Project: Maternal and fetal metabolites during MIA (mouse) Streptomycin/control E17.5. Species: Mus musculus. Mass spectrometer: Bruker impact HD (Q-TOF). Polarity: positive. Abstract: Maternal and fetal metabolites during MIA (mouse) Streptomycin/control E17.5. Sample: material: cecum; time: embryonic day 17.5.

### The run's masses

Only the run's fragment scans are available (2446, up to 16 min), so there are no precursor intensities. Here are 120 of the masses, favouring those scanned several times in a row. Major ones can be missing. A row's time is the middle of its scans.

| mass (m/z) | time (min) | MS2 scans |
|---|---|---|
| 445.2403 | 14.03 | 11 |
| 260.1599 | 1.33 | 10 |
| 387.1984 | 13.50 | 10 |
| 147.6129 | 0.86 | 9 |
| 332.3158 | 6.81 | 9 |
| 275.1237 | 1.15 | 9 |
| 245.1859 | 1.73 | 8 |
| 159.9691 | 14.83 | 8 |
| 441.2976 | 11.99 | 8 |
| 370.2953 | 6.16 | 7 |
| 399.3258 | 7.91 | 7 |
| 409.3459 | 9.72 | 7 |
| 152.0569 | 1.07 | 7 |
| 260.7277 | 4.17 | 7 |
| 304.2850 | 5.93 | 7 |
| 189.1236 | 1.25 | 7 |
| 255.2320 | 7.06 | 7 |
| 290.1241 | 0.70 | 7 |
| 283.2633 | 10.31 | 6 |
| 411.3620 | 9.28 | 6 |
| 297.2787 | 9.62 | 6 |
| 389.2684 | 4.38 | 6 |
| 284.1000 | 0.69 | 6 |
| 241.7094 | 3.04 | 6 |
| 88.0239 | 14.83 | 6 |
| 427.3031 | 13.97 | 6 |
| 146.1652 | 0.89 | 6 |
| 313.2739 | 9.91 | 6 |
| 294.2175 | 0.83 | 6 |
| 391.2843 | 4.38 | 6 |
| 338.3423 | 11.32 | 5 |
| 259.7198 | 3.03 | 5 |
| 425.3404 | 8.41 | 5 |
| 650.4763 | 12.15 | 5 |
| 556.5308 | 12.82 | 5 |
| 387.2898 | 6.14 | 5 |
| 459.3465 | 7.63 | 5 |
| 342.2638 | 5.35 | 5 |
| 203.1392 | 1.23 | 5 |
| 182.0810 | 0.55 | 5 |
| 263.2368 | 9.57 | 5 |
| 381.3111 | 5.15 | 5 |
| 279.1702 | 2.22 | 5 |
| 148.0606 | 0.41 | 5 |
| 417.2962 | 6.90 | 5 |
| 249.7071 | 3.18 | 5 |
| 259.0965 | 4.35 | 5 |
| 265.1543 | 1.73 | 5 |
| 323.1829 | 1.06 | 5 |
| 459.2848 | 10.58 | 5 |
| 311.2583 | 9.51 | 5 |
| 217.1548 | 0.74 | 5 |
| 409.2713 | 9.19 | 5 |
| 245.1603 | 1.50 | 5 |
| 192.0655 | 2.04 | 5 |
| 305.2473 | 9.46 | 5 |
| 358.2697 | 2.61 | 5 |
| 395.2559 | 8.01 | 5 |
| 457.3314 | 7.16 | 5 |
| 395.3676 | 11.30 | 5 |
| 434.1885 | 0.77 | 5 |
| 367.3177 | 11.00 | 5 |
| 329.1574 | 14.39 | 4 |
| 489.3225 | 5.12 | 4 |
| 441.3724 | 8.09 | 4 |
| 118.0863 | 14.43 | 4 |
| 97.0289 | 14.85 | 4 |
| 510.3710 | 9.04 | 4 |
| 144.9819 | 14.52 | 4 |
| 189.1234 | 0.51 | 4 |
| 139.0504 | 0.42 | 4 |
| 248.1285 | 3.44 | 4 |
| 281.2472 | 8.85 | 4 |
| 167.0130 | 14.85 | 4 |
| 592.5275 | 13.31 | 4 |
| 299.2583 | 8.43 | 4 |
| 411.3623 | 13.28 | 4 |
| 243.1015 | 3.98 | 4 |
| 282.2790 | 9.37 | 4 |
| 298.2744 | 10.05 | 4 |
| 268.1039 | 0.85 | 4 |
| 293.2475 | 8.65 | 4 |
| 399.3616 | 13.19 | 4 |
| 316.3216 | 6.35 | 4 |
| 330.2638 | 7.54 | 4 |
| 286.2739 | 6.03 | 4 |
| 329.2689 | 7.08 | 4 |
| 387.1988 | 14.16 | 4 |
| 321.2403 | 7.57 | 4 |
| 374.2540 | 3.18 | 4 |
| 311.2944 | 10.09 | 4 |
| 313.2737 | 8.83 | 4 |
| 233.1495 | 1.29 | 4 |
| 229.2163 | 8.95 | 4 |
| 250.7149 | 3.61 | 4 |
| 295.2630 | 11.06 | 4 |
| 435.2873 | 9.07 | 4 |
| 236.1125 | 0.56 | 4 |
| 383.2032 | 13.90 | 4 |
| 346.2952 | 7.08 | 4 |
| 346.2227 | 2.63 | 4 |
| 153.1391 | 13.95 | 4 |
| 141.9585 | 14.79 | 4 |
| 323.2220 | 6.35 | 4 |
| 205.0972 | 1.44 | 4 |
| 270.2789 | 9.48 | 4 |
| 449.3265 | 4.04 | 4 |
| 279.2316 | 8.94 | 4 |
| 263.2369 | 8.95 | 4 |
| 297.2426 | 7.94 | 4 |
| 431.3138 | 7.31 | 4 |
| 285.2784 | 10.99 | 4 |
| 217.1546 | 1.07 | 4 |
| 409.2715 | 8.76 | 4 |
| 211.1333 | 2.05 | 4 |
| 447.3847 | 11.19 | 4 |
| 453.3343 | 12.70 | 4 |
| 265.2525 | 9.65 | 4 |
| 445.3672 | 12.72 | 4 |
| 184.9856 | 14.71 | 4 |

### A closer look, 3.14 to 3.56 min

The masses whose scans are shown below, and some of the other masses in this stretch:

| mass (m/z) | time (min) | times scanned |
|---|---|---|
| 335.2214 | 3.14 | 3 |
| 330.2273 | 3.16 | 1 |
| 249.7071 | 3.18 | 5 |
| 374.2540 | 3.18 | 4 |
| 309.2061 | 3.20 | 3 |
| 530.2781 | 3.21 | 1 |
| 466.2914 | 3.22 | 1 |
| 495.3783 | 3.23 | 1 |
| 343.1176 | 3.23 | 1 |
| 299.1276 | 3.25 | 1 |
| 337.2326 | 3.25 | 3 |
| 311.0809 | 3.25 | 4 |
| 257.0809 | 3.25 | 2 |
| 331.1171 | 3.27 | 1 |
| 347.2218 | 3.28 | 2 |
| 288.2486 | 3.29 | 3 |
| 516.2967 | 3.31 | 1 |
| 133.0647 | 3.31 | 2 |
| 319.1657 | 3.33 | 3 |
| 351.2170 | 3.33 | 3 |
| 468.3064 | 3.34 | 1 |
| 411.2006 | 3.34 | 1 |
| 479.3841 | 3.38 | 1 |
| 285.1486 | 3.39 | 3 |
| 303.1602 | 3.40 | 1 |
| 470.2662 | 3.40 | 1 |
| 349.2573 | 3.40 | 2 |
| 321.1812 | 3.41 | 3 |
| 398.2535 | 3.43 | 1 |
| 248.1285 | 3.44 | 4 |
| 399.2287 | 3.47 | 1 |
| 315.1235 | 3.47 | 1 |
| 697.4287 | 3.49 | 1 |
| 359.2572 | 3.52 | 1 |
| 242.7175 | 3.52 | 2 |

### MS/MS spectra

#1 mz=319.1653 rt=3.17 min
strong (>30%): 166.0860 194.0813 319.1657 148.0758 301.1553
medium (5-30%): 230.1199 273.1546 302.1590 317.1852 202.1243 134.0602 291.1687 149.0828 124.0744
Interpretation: Likely formula C17H22N2O4 ([M+H]+, ion C17H23N2O4+). A better scan would help confirm this. Confidence 0.75.
Chance of each structure for C17H22N2O4 [M+H]+: 0.11 CCc1c(Cc2[nH]c(C(=O)O)c(C)c2CC)[nH]c(C(=O)O)c1C; 0.89 not listed
Peak assignments: 319.1657: precursor; 301.1553: C17H21N2O3+; 194.0813: C10H12NO3+; 166.0860: C9H12NO2+; 149.0828: C9H11NO+•; 148.0758: C9H10NO+; 134.0602: C8H8NO+

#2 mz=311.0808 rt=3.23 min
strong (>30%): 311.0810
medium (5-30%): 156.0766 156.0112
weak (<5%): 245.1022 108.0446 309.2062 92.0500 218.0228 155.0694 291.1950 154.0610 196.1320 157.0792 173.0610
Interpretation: Putatively Sulfadimethoxine (C12H14N4O4S, [M+H]+): COc1cc(NS(=O)(=O)c2ccc(N)cc2)nc(OC)n1 Ambiguous: Sulfadoxine (COc1ncnc(NS(=O)(=O)c2ccc(N)cc2)c1OC) fits too.
Peak assignments: 311.0810: precursor; 218.0228: C6H8N3O4S+; 156.0766: C6H10N3O2+; 156.0112: C6H6NO2S+; 154.0610: C6H8N3O2+; 108.0446: C6H6NO+; 92.0500: C6H6N+

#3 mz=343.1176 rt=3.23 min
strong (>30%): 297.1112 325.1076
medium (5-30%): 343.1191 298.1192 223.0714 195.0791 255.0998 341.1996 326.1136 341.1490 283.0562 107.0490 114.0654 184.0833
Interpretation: Likely formula C19H18O6 ([M+H]+, ion C19H19O6+). Confidence 0.70.
Peak assignments: 343.1191: precursor; 325.1076: C19H17O5+; 298.1192: C18H18O4+•; 297.1112: C18H17O4+; 107.0490: C7H7O+

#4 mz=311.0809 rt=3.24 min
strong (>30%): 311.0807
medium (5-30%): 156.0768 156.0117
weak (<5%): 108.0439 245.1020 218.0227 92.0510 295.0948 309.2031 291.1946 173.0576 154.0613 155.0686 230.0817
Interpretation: [M+H]+ of Sulfadimethoxine (C12H14N4O4S); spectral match. COc1cc(NS(=O)(=O)c2ccc(N)cc2)nc(OC)n1 Alternative with the same formula: Sulfadoxine (COc1ncnc(NS(=O)(=O)c2ccc(N)cc2)c1OC).
Peak assignments: 311.0807: precursor; 218.0227: C6H8N3O4S+; 156.0768: C6H10N3O2+; 156.0117: C6H6NO2S+; 154.0613: C6H8N3O2+; 108.0439: C6H6NO+

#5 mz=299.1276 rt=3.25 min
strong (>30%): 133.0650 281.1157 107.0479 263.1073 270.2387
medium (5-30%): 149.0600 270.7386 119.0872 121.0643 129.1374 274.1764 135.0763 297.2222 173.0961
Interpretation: [M+H]+ of C18H18O4; best candidate, uncertain: Enterolactone, O=C1OCC(Cc2cccc(O)c2)C1Cc1cccc(O)c1.

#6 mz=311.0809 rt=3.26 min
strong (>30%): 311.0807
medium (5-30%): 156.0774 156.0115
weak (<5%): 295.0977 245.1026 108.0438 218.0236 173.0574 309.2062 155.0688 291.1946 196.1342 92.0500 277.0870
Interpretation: Level 3: C12H14N4O4S | [M+H]+ | Sulfadimethoxine or isomer | c1(OC)cc(NS(=O)(=O)c2ccc(N)cc2)nc(OC)n1 Ambiguous: Sulfadoxine (COc1ncnc(NS(=O)(=O)c2ccc(N)cc2)c1OC) fits too.
Peak assignments: 311.0807: precursor; 245.1026: C12H13N4O2+; 218.0236: C6H8N3O4S+; 156.0774: C6H10N3O2+; 156.0115: C6H6NO2S+; 155.0688: C6H9N3O2+•; 108.0438: C6H6NO+; 92.0500: C6H6N+

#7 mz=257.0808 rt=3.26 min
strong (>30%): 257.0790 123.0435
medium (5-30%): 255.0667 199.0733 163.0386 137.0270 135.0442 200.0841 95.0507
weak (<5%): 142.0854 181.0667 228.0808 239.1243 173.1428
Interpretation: No confident match or formula.

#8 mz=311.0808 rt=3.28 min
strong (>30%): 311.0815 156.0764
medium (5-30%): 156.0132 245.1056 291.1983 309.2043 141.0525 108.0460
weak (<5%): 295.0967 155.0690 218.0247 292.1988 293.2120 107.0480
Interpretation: [M+H]+ of C12H14N4O4S; best candidate, uncertain: Sulfadimethoxine, COc1cc(NS(=O)(=O)c2ccc(N)cc2)nc(OC)n1. Confidence 0.58.
Chance of each structure for C12H14N4O4S [M+H]+: 0.58 Sulfadimethoxine, COc1cc(NS(=O)(=O)c2ccc(N)cc2)nc(OC)n1; 0.20 Sulfadoxine, COc1ncnc(NS(=O)(=O)c2ccc(N)cc2)c1OC; 0.14 sulphamoprine, COc1cc(OC)nc(NS(=O)(=O)c2ccc(N)cc2)n1; 0.08 not listed
Peak assignments: 311.0815: precursor; 156.0764: C6H10N3O2+; 141.0525: C5H7N3O2+•

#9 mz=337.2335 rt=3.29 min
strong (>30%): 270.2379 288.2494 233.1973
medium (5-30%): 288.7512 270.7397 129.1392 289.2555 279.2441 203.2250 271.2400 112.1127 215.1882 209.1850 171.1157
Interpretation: Low-mass fragments fit 129.1392 C7H17N2+, 112.1127 C7H14N+.

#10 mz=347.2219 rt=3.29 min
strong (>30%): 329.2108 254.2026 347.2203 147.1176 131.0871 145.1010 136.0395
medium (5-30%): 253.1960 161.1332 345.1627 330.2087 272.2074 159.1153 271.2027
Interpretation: Composition C21H31O4+; not identified further.

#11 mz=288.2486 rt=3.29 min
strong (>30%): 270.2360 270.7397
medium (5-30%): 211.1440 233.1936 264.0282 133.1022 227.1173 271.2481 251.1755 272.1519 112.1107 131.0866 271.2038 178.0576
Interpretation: No confident match or formula.

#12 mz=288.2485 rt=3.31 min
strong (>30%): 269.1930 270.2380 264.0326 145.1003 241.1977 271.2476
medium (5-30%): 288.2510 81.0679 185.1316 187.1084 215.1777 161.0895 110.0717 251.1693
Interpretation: Losses from the precursor: H2O to 270.2380.

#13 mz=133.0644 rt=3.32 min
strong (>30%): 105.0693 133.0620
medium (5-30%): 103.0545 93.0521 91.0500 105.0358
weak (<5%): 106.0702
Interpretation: Losses from the precursor: CO to 105.0693, CH2O to 103.0545. Low-mass fragments fit 103.0545 C8H7+.

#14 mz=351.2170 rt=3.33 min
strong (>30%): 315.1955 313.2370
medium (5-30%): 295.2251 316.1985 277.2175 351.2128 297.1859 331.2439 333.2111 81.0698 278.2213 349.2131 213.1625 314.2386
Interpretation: Likely formula C20H30O5 ([M+H]+, ion C20H31O5+).

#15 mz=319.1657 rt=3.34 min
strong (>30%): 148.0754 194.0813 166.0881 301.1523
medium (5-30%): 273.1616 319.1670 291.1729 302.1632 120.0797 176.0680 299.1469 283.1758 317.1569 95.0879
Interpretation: Ion formula probably C17H23N2O4+. A better scan would help confirm this.

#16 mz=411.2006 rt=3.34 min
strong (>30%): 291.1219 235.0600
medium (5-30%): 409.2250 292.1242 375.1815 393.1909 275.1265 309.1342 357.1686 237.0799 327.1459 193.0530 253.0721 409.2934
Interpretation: Likely formula C21H30O8 ([M+H]+, ion C21H31O8+). Confidence 0.70.
Peak assignments: 393.1909: C21H29O7+; 375.1815: C21H27O6+; 357.1686: C21H25O5+; 309.1342: C16H21O6+; 291.1219: C16H19O5+; 235.0600: C12H11O5+

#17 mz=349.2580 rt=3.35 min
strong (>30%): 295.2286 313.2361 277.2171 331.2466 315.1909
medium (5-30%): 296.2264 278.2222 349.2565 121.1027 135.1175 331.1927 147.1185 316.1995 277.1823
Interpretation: Ion formula probably C18H37O6+.

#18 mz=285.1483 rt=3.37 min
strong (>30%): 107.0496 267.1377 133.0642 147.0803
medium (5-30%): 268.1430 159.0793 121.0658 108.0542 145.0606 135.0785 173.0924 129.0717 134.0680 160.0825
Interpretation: Composition C18H21O3+; not identified further. A better scan would help confirm this. Confidence 0.97.
Peak assignments: 267.1377: C18H19O2+; 147.0803: C10H11O+; 133.0642: C9H9O+; 121.0658: C8H9O+; 107.0496: C7H7O+

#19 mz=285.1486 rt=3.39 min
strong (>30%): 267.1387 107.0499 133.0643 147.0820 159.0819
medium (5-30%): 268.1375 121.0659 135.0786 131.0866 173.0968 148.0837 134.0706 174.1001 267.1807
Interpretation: Composition C18H21O3+; not identified further. A better scan would help confirm this. Confidence 0.97.
Peak assignments: 267.1387: C18H19O2+; 173.0968: C12H13O+; 133.0643: C9H9O+; 107.0499: C7H7O+

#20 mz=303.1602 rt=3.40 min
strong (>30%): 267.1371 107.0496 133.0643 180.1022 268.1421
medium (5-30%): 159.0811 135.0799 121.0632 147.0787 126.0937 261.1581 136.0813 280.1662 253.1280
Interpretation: Composition C18H23O4+; not identified further. This ion alone may not settle the call. Confidence 0.94.
Peak assignments: 267.1371: C18H19O2+; 159.0811: C11H11O+; 135.0799: C9H11O+; 133.0643: C9H9O+; 107.0496: C7H7O+

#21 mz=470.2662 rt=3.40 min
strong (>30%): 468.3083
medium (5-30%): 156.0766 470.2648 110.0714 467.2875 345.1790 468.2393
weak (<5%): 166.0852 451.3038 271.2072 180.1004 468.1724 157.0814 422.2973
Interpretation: Low-mass fragments fit 156.0766 C6H10N3O2+, 110.0714 C5H8N3+.

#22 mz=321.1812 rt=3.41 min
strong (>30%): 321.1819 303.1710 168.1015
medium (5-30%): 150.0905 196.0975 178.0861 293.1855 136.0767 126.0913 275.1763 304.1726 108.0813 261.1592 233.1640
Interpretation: Likely formula C17H24N2O4 ([M+H]+, ion C17H25N2O4+). Confidence 0.89.
Peak assignments: 321.1819: precursor; 303.1710: C17H23N2O3+; 293.1855: C16H25N2O3+; 275.1763: C16H23N2O2+; 261.1592: C15H21N2O2+; 233.1640: C14H21N2O+; 196.0975: C10H14NO3+; 178.0861: C10H12NO2+; 168.1015: C9H14NO2+; 150.0905: C9H12NO+; 136.0767: C8H10NO+; 126.0913: C7H12NO+; 108.0813: C7H10N+

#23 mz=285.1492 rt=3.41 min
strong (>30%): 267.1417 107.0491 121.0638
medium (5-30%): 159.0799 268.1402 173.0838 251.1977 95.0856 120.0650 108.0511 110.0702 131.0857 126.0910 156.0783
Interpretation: Composition C18H21O3+; not identified further. A better scan would help confirm this. Some main peaks are unassigned, so the spectrum may be mixed.

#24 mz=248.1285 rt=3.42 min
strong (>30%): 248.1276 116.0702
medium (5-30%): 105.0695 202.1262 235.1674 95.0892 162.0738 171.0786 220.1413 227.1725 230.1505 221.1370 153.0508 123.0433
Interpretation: Ion formula probably C14H18NO3+.

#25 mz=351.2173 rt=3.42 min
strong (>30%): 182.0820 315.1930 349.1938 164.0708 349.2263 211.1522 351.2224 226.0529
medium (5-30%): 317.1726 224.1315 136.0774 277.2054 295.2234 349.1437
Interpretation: Ion formula probably C20H31O5+. A better scan would help confirm this. Some main peaks are unassigned, so the spectrum may be mixed.

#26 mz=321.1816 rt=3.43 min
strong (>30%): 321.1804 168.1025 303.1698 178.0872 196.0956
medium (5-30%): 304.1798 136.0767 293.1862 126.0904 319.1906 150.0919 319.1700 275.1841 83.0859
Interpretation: Likely formula C17H24N2O4 ([M+H]+, ion C17H25N2O4+). A better scan would help confirm this. Confidence 0.86.
Peak assignments: 321.1804: precursor; 303.1698: C17H23N2O3+; 293.1862: C16H25N2O3+; 178.0872: C10H12NO2+; 168.1025: C9H14NO2+; 150.0919: C9H12NO+; 136.0767: C8H10NO+; 126.0904: C7H12NO+; 83.0859: C6H11+

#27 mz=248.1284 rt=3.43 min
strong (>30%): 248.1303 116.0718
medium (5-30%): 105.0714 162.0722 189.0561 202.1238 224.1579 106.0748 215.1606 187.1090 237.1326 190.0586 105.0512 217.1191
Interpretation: Losses from the precursor: CH2O2 to 202.1238, C3H9N to 189.0561.

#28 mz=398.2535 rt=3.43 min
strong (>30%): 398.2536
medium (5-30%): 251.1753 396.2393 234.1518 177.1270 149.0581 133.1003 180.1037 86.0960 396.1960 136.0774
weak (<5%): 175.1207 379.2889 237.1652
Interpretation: Low-mass fragments fit 86.0960 C5H12N+. Often a marker: 86.0960 (leucine or isoleucine immonium); isomers are possible.

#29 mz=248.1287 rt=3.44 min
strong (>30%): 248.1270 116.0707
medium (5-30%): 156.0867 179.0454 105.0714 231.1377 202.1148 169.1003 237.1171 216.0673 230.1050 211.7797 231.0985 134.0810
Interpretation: Composition C14H18NO3+; not identified further. A better scan would help confirm this.

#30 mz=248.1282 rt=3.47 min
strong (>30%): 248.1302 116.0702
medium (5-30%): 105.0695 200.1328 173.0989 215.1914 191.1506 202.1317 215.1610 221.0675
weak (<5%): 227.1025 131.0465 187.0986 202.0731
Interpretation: Low-mass fragments fit 116.0702 C5H10NO2+, 105.0695 C8H9+. Formula candidates: C14H18NO3+ 0.10.

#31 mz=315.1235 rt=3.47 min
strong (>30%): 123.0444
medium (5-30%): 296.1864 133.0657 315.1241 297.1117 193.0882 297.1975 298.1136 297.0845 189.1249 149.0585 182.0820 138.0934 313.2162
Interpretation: Low-mass fragments fit 123.0444 C7H7O2+.

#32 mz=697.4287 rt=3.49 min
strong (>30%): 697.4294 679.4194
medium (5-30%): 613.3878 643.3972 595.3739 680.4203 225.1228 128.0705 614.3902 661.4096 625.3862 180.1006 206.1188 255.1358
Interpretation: Losses from the precursor: H2O to 679.4194, 2 H2O to 661.4096, 3 H2O to 643.3972. Low-mass fragments fit 128.0705 C6H10NO2+.

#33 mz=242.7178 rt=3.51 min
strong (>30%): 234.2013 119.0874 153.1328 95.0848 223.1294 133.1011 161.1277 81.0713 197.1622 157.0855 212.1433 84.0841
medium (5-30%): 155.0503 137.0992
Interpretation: Not annotated.

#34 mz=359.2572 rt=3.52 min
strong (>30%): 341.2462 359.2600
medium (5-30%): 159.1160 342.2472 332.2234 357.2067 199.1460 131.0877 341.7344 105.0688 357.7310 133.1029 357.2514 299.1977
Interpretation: Ion formula probably C23H35O3+.

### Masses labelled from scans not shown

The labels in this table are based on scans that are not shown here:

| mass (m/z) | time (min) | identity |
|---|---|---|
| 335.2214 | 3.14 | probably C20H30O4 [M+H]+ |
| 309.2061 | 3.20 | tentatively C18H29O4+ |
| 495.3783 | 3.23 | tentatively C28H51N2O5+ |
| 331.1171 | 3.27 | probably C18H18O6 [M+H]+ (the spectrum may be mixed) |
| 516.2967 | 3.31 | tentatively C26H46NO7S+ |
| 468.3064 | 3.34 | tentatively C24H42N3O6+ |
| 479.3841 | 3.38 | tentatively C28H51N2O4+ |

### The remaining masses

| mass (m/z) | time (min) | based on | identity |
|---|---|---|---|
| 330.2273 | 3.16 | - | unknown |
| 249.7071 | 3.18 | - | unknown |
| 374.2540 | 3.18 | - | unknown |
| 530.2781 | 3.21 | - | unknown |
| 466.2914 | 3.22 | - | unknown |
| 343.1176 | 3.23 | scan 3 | probably C19H18O6 [M+H]+ |
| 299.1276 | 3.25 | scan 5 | tentatively Enterolactone, C18H18O4 [M+H]+ |
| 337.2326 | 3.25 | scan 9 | unknown |
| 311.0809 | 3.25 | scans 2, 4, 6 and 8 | putatively Sulfadimethoxine or an isomer, C12H14N4O4S [M+H]+, often an added standard |
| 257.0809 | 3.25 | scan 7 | unknown |
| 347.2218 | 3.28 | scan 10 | probably C21H31O4+ |
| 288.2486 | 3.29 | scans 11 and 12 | unknown |
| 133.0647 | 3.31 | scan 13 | unknown |
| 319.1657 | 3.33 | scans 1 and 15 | probably C17H22N2O4 [M+H]+ |
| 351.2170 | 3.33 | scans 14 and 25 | probably C20H30O5 [M+H]+ |
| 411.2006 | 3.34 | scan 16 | probably C21H30O8 [M+H]+ |
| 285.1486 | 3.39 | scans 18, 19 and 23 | probably C18H21O3+ |
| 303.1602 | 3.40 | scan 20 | probably C18H23O4+ |
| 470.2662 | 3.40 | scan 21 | unknown |
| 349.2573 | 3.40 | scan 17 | tentatively C18H37O6+ |
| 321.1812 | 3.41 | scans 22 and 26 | probably C17H24N2O4 [M+H]+ |
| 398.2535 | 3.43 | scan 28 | unknown |
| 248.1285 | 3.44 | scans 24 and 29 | tentatively C14H18NO3+ |
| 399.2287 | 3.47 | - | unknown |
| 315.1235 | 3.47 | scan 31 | unknown |
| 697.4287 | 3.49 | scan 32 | unknown |
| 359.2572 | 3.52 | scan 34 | tentatively C23H35O3+ |
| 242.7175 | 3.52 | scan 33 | unknown |